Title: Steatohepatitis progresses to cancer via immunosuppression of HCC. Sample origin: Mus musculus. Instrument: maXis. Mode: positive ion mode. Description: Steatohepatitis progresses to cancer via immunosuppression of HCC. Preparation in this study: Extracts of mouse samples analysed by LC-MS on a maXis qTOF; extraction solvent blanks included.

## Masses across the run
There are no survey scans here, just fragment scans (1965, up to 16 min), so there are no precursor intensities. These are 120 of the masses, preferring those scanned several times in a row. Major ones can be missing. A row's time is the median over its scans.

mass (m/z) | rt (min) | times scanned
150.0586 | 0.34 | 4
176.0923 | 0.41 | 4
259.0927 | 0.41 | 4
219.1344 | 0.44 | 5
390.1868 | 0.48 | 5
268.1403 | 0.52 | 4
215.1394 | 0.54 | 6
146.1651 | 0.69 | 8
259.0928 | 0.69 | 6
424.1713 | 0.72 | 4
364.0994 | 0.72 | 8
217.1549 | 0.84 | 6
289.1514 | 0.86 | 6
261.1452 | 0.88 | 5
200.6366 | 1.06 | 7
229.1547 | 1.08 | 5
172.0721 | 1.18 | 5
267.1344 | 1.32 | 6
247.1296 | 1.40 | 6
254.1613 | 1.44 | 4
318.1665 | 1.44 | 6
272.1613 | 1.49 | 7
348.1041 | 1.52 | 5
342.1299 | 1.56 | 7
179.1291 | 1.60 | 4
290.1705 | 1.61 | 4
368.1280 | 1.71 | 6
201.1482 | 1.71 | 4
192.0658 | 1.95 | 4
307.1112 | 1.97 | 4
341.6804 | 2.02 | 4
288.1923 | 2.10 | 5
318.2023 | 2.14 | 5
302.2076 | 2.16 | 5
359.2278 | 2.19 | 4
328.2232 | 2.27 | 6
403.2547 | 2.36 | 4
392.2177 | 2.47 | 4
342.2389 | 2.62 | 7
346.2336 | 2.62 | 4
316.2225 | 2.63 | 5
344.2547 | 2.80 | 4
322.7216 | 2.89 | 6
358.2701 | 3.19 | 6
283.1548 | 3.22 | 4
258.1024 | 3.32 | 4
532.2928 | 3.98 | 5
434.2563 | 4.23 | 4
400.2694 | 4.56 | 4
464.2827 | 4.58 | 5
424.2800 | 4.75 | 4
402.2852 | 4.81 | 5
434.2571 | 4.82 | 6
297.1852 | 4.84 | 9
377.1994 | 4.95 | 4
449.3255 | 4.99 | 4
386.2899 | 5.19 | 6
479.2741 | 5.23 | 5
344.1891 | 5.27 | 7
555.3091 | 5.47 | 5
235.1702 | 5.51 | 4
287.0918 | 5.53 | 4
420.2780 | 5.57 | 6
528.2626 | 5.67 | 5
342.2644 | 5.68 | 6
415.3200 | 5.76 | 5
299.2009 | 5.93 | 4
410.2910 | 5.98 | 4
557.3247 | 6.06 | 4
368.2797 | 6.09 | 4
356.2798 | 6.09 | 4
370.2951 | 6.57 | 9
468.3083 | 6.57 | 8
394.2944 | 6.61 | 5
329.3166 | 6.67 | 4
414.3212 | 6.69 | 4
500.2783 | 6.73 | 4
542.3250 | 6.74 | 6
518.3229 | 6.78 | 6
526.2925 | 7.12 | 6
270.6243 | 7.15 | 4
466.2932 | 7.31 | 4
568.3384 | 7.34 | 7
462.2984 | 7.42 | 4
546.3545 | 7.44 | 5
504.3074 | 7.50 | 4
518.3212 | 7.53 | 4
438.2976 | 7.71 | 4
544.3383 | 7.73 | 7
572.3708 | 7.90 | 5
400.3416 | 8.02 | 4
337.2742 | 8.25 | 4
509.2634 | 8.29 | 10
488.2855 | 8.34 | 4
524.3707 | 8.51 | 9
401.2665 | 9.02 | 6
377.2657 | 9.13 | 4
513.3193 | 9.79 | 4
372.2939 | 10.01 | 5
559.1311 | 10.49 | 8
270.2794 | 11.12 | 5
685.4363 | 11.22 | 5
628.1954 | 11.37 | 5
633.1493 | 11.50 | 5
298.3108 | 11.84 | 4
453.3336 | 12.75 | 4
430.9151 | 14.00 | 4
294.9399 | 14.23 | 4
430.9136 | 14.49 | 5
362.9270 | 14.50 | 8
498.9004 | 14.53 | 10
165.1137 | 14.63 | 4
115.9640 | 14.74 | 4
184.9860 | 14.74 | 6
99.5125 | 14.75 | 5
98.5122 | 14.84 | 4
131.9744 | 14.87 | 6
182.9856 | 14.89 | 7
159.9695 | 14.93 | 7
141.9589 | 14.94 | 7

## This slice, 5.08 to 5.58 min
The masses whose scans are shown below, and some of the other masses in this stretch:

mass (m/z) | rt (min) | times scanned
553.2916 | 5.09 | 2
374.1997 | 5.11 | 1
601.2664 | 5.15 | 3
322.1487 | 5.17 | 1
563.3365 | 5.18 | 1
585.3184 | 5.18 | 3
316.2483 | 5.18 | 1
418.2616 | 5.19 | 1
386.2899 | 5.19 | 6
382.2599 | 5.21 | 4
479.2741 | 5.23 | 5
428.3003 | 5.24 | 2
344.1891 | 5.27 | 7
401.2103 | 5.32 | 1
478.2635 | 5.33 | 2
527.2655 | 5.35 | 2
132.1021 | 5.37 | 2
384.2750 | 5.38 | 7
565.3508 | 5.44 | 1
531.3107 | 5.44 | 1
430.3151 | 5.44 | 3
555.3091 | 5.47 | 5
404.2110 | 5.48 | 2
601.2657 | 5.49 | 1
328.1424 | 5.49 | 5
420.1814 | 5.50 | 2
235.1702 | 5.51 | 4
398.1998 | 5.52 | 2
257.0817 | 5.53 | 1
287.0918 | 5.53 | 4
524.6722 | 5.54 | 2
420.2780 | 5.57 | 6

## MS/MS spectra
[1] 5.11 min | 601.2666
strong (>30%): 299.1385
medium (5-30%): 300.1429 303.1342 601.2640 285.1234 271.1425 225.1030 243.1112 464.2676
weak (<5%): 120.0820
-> Ion C33H37N4O7+, likely [M+H]+ of C33H36N4O7; structure open.
Peak assignments:
120.0820: C8H10N+
225.1030: C14H13N2O+
285.1234: C16H17N2O3+
299.1385: C17H19N2O3+
303.1342: C16H19N2O4+
464.2676: C31H34N3O+ loss of C2H3NO6
601.2640: C33H37N4O7+ (precursor)

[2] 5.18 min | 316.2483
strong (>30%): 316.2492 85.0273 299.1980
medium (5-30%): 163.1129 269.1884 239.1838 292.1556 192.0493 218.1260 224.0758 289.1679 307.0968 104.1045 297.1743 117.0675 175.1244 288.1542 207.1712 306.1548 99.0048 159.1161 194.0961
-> Ion formula probably C17H34NO4+. Much of the strong signal is not assigned to this ion.

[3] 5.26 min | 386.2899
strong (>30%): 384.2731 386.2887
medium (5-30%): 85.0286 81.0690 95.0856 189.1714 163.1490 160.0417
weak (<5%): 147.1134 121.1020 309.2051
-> Ion formula probably C21H40NO5+.

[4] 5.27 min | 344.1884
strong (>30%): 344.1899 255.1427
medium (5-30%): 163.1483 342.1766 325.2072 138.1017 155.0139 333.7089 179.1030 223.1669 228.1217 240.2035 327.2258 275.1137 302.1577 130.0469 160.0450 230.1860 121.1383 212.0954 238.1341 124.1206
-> Ion formula probably C17H30NO4S+. This scan alone may not settle the call.

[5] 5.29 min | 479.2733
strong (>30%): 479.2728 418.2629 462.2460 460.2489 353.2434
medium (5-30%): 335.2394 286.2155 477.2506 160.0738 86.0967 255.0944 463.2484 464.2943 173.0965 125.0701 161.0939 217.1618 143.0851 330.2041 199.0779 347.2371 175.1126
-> Losses from the precursor: NH3 to 462.2460. Small ions: 86.0967 C5H12N+. Candidate ion formulas, none certain: C20H39N4O9+, score 0.15.

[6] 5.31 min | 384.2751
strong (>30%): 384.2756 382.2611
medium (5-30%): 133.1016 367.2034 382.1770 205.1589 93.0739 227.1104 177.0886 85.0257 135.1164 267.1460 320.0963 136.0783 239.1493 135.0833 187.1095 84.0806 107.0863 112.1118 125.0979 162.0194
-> Ion formula probably C21H38NO5+.

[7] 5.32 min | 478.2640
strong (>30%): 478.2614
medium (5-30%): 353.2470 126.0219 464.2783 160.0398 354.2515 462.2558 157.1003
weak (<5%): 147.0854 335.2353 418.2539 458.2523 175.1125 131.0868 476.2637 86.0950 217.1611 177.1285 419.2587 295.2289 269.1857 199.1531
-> Ion formula C26H40NO5S+; adduct and structure open. Class: Steroids and steroid derivatives. This scan alone may not settle the call.
Peak assignments:
86.0950: C5H12N+
126.0219: C2H8NO3S+
131.0868: C10H11+
157.1003: C12H13+
160.0398: C9H6NO2+
175.1125: C12H15O+
177.1285: C12H17O+
199.1531: C12H23S+
217.1611: C12H25OS+
335.2353: C24H31O+
419.2587: C25H39O3S+ loss of CHNO2
478.2614: C26H40NO5S+ (precursor)

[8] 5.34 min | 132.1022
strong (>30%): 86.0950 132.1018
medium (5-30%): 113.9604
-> Ion C6H14NO2+, likely [M+H]+ of C6H13NO2; structure open.
Peak assignments:
86.0950: C5H12N+ loss of CH2O2
132.1018: C6H14NO2+ (precursor)
Chance of each structure for C6H13NO2 [M+H]+:
Leucine, CC(C)CC(N)C(=O)O 0.12
Isoleucine, CCC(C)C(N)C(=O)O 0.04
other 0.84

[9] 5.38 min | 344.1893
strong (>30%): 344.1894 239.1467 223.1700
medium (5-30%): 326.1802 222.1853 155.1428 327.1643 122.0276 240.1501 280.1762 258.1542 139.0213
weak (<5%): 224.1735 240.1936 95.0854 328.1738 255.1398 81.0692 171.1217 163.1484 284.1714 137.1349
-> Ion C17H30NO4S+, likely [M+H]+ of C17H29NO4S; structure open.
Peak assignments:
81.0692: C6H9+
95.0854: C7H11+
122.0276: C3H8NO2S+
139.0213: C7H7OS+
155.1428: C10H19O+ loss of C7H11NO3S
163.1484: C12H19+ loss of C5H11NO4S
171.1217: C10H19S+ loss of C7H11NO4
222.1853: C14H24NO+ loss of C3H6O3S
223.1700: C14H23O2+ loss of C3H7NO2S
239.1467: C14H23OS+ loss of C3H7NO3
240.1936: C14H26NO2+ loss of C3H4O2S
255.1398: C14H23O2S+ loss of C3H7NO2
258.1542: C13H24NO2S+ loss of C4H6O2
326.1802: C17H28NO3S+ loss of H2O
327.1643: C17H27O4S+ loss of NH3
344.1894: C17H30NO4S+ (precursor)

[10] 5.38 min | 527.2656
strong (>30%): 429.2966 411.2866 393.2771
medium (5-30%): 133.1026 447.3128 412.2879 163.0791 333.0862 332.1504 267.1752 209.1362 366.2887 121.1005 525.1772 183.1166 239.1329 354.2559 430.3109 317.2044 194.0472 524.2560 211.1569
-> Ion formula probably C27H43O8S+. This scan alone may not settle the call.
Peak assignments:
121.1005: C9H13+
133.1026: C10H13+
163.0791: C7H15O2S+
183.1166: C14H15+
239.1329: C10H23O4S+
429.2966: C27H41O4+ loss of H2O4S
447.3128: C27H43O5+ loss of SO3

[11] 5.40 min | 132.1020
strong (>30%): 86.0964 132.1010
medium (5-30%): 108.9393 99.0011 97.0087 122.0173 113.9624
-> Ion C6H14NO2+, likely [M+H]+ of C6H13NO2; structure open.
Peak assignments:
86.0964: C5H12N+ loss of CH2O2
132.1010: C6H14NO2+ (precursor)
Chance of each structure for C6H13NO2 [M+H]+:
Leucine, CC(C)CC(N)C(=O)O 0.15
Isoleucine, CCC(C)C(N)C(=O)O 0.13
Norleucine, CCCCC(N)C(=O)O 0.03
other 0.69

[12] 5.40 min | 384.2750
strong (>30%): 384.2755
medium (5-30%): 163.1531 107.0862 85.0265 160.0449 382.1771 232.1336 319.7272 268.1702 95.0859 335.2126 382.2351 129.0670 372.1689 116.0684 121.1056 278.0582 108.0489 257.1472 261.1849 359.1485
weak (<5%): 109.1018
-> Ion formula probably C21H38NO5+. This scan alone may not settle the call.

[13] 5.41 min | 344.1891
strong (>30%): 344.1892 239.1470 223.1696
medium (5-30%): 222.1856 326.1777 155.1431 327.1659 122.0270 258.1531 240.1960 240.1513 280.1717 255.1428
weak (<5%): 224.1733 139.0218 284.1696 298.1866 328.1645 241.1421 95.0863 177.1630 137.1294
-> Ion C17H30NO4S+, likely [M+H]+ of C17H29NO4S; structure open.
Peak assignments:
95.0863: C7H11+
122.0270: C3H8NO2S+
139.0218: C7H7OS+
155.1431: C10H19O+ loss of C7H11NO3S
177.1630: C13H21+ loss of C4H9NO4S
222.1856: C14H24NO+ loss of C3H6O3S
223.1696: C14H23O2+ loss of C3H7NO2S
239.1470: C14H23OS+ loss of C3H7NO3
240.1960: C14H26NO2+ loss of C3H4O2S
241.1421: C13H21O4+ loss of C4H9NS
255.1428: C14H23O2S+ loss of C3H7NO2
258.1531: C13H24NO2S+ loss of C4H6O2
280.1717: C16H26NOS+ loss of CH2O2 + H2O
284.1696: C15H26NO2S+ loss of C2H4O2
326.1777: C17H28NO3S+ loss of H2O
344.1892: C17H30NO4S+ (precursor)

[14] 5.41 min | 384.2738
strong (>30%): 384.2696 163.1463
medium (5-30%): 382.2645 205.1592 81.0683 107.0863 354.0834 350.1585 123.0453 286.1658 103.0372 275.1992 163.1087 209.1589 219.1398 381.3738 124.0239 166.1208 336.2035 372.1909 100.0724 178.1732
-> Ion formula probably C21H38NO5+. This scan alone may not settle the call.

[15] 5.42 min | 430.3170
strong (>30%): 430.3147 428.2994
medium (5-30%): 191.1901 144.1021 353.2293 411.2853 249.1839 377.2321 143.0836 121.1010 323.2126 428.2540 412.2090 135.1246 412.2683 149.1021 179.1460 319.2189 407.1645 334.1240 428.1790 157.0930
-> Ion formula probably C23H44NO6+. This scan alone may not settle the call.

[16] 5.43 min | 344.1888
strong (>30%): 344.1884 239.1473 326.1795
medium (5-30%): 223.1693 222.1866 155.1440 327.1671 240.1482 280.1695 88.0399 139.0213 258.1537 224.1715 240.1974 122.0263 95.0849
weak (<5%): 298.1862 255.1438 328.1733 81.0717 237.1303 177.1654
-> Ion C17H30NO4S+, likely [M+H]+ of C17H29NO4S; structure open.
Peak assignments:
88.0399: C3H6NO2+
95.0849: C7H11+
122.0263: C3H8NO2S+
139.0213: C7H7OS+
155.1440: C10H19O+ loss of C7H11NO3S
177.1654: C13H21+ loss of C4H9NO4S
222.1866: C14H24NO+ loss of C3H6O3S
223.1693: C14H23O2+ loss of C3H7NO2S
237.1303: C14H21OS+ loss of C3H9NO3
239.1473: C14H23OS+ loss of C3H7NO3
240.1974: C14H26NO2+ loss of C3H4O2S
255.1438: C14H23O2S+ loss of C3H7NO2
258.1537: C13H24NO2S+ loss of C4H6O2
298.1862: C16H28NO2S+ loss of CH2O2
326.1795: C17H28NO3S+ loss of H2O
344.1884: C17H30NO4S+ (precursor)

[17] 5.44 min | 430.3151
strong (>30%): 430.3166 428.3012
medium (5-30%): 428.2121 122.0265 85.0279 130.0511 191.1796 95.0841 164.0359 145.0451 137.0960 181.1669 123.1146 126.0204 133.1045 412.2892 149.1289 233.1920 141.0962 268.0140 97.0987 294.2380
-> Ion formula C23H44NO6+; adduct and structure open. This scan alone may not settle the call.

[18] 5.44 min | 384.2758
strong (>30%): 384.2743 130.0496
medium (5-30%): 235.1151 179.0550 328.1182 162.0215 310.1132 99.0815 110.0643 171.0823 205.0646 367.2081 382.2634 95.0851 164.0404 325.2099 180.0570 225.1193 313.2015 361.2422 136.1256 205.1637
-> Ion formula probably C21H38NO5+. This scan alone may not settle the call. Much of the strong signal is not assigned to this ion.

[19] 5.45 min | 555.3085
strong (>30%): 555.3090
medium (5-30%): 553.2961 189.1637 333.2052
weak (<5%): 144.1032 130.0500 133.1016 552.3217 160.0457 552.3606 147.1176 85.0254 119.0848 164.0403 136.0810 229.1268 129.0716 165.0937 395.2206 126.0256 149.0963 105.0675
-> Small ions: 144.1032 C7H14NO2+, 133.1016 C10H13+.

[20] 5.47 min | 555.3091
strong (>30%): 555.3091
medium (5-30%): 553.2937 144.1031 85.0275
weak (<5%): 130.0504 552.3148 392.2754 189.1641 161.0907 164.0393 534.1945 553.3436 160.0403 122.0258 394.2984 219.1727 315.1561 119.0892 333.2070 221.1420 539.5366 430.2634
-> Small ions: 161.0907 C6H13N2O3+, 144.1031 C7H14NO2+.

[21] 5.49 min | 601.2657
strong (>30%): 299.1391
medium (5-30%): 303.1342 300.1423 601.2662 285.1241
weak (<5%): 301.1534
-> Ion formula C33H37N4O7+; adduct and structure open. Class: Tetrapyrroles and derivatives.
Peak assignments:
299.1391: C17H19N2O3+
303.1342: C16H19N2O4+
601.2662: C33H37N4O7+ (precursor)

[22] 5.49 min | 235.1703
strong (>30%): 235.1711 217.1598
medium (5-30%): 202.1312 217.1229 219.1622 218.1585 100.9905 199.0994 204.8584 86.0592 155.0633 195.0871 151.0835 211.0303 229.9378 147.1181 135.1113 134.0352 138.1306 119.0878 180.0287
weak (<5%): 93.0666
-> [M+H]+ of C15H22O2; a weak lead is Valerenic acid, CC(=CC1CCC(C)C2CCC(C)=C12)C(=O)O or something close to it. This scan alone may not settle the call.
Peak assignments:
147.1181: C11H15+ loss of C4H8O2
217.1598: C15H21O+ loss of H2O
235.1711: C15H23O2+ (precursor)
Chance of each structure for C15H22O2 [M+H]+:
Valerenic acid, CC(=CC1CCC(C)C2CCC(C)=C12)C(=O)O 0.39
other 0.61

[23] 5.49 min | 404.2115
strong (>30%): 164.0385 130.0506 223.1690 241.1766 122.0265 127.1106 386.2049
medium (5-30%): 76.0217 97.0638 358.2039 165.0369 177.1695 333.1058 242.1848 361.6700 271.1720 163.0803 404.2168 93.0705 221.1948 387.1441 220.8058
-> Ion formula probably C19H34NO6S+.
Peak assignments:
76.0217: C2H6NS+
93.0705: C7H9+
97.0638: C6H9O+
122.0265: C3H8NO2S+
127.1106: C8H15O+
130.0506: C5H8NO3+
163.0803: C7H15O2S+
164.0385: C5H10NO3S+
165.0369: C9H9OS+
223.1690: C14H23O2+ loss of C5H11NO4S
271.1720: C15H27O2S+ loss of C4H7NO4
358.2039: C18H32NO4S+ loss of CH2O2

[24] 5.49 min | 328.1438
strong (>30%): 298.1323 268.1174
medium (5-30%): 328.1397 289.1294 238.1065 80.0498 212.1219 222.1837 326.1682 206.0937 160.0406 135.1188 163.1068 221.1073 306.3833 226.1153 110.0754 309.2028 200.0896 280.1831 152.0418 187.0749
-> Losses from the precursor: CH2O to 298.1323. Small ions: 80.0498 C5H6N+.

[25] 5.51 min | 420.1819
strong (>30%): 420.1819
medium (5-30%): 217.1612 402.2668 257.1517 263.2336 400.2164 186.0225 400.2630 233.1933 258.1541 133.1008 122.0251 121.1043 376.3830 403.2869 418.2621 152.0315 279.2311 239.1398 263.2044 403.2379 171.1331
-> Not annotated.

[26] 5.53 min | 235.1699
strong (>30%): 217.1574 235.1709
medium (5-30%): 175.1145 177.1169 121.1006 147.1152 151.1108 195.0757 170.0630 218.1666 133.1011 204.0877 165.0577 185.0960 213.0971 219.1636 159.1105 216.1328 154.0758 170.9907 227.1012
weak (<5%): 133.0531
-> Ion C15H23O2+, likely [M+H]+ of C15H22O2; structure open.
Peak assignments:
121.1006: C9H13+ loss of C6H10O2
133.1011: C10H13+ loss of C5H10O2
147.1152: C11H15+ loss of C4H8O2
151.1108: C10H15O+ loss of C5H8O
217.1574: C15H21O+ loss of H2O
235.1709: C15H23O2+ (precursor)
Chance of each structure for C15H22O2 [M+H]+:
C=CC1C(C)CC2OC(=O)CCCC=CCC21 0.08
CC1CCC2C(C(=O)O)=CC3CC(C)(C)CC132 0.06
other 0.86

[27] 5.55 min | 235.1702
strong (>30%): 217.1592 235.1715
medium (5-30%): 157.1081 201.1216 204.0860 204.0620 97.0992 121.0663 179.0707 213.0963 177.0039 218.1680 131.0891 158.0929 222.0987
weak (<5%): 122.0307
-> Ion C15H23O2+, likely [M+H]+ of C15H22O2; structure open.
Peak assignments:
121.0663: C8H9O+ loss of C7H14O
217.1592: C15H21O+ loss of H2O
235.1715: C15H23O2+ (precursor)

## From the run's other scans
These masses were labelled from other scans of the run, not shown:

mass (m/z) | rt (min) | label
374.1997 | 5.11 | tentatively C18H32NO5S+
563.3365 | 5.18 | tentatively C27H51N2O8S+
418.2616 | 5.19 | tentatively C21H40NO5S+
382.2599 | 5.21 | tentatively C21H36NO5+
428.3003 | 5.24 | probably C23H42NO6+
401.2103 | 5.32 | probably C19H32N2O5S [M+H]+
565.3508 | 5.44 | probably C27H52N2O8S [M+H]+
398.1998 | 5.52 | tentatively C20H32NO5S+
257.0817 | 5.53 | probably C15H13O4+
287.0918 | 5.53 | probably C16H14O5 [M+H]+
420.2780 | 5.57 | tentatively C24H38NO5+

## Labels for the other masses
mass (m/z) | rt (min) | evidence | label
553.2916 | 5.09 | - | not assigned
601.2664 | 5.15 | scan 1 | probably C33H36N4O7 [M+H]+
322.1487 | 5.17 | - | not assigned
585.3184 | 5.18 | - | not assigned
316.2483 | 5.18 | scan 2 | tentatively C17H34NO4+ (the spectrum may be mixed)
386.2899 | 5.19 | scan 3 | tentatively C21H40NO5+
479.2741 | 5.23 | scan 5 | not assigned
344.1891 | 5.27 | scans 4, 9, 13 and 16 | probably C17H29NO4S [M+H]+
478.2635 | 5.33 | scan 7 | probably C26H40NO5S+
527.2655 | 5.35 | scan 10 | tentatively C27H43O8S+
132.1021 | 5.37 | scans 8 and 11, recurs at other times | probably C6H13NO2 [M+H]+ (perhaps background, or a peak's tail)
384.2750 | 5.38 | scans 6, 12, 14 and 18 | tentatively C21H38NO5+
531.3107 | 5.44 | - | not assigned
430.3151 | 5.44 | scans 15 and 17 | tentatively C23H44NO6+
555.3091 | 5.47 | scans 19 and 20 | not assigned
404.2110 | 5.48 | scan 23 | tentatively C19H34NO6S+
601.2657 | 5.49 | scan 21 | C33H37N4O7+
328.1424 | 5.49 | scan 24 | not assigned
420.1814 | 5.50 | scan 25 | not assigned
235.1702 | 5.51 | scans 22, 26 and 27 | tentatively Valerenic acid or an isomer, C15H22O2 [M+H]+
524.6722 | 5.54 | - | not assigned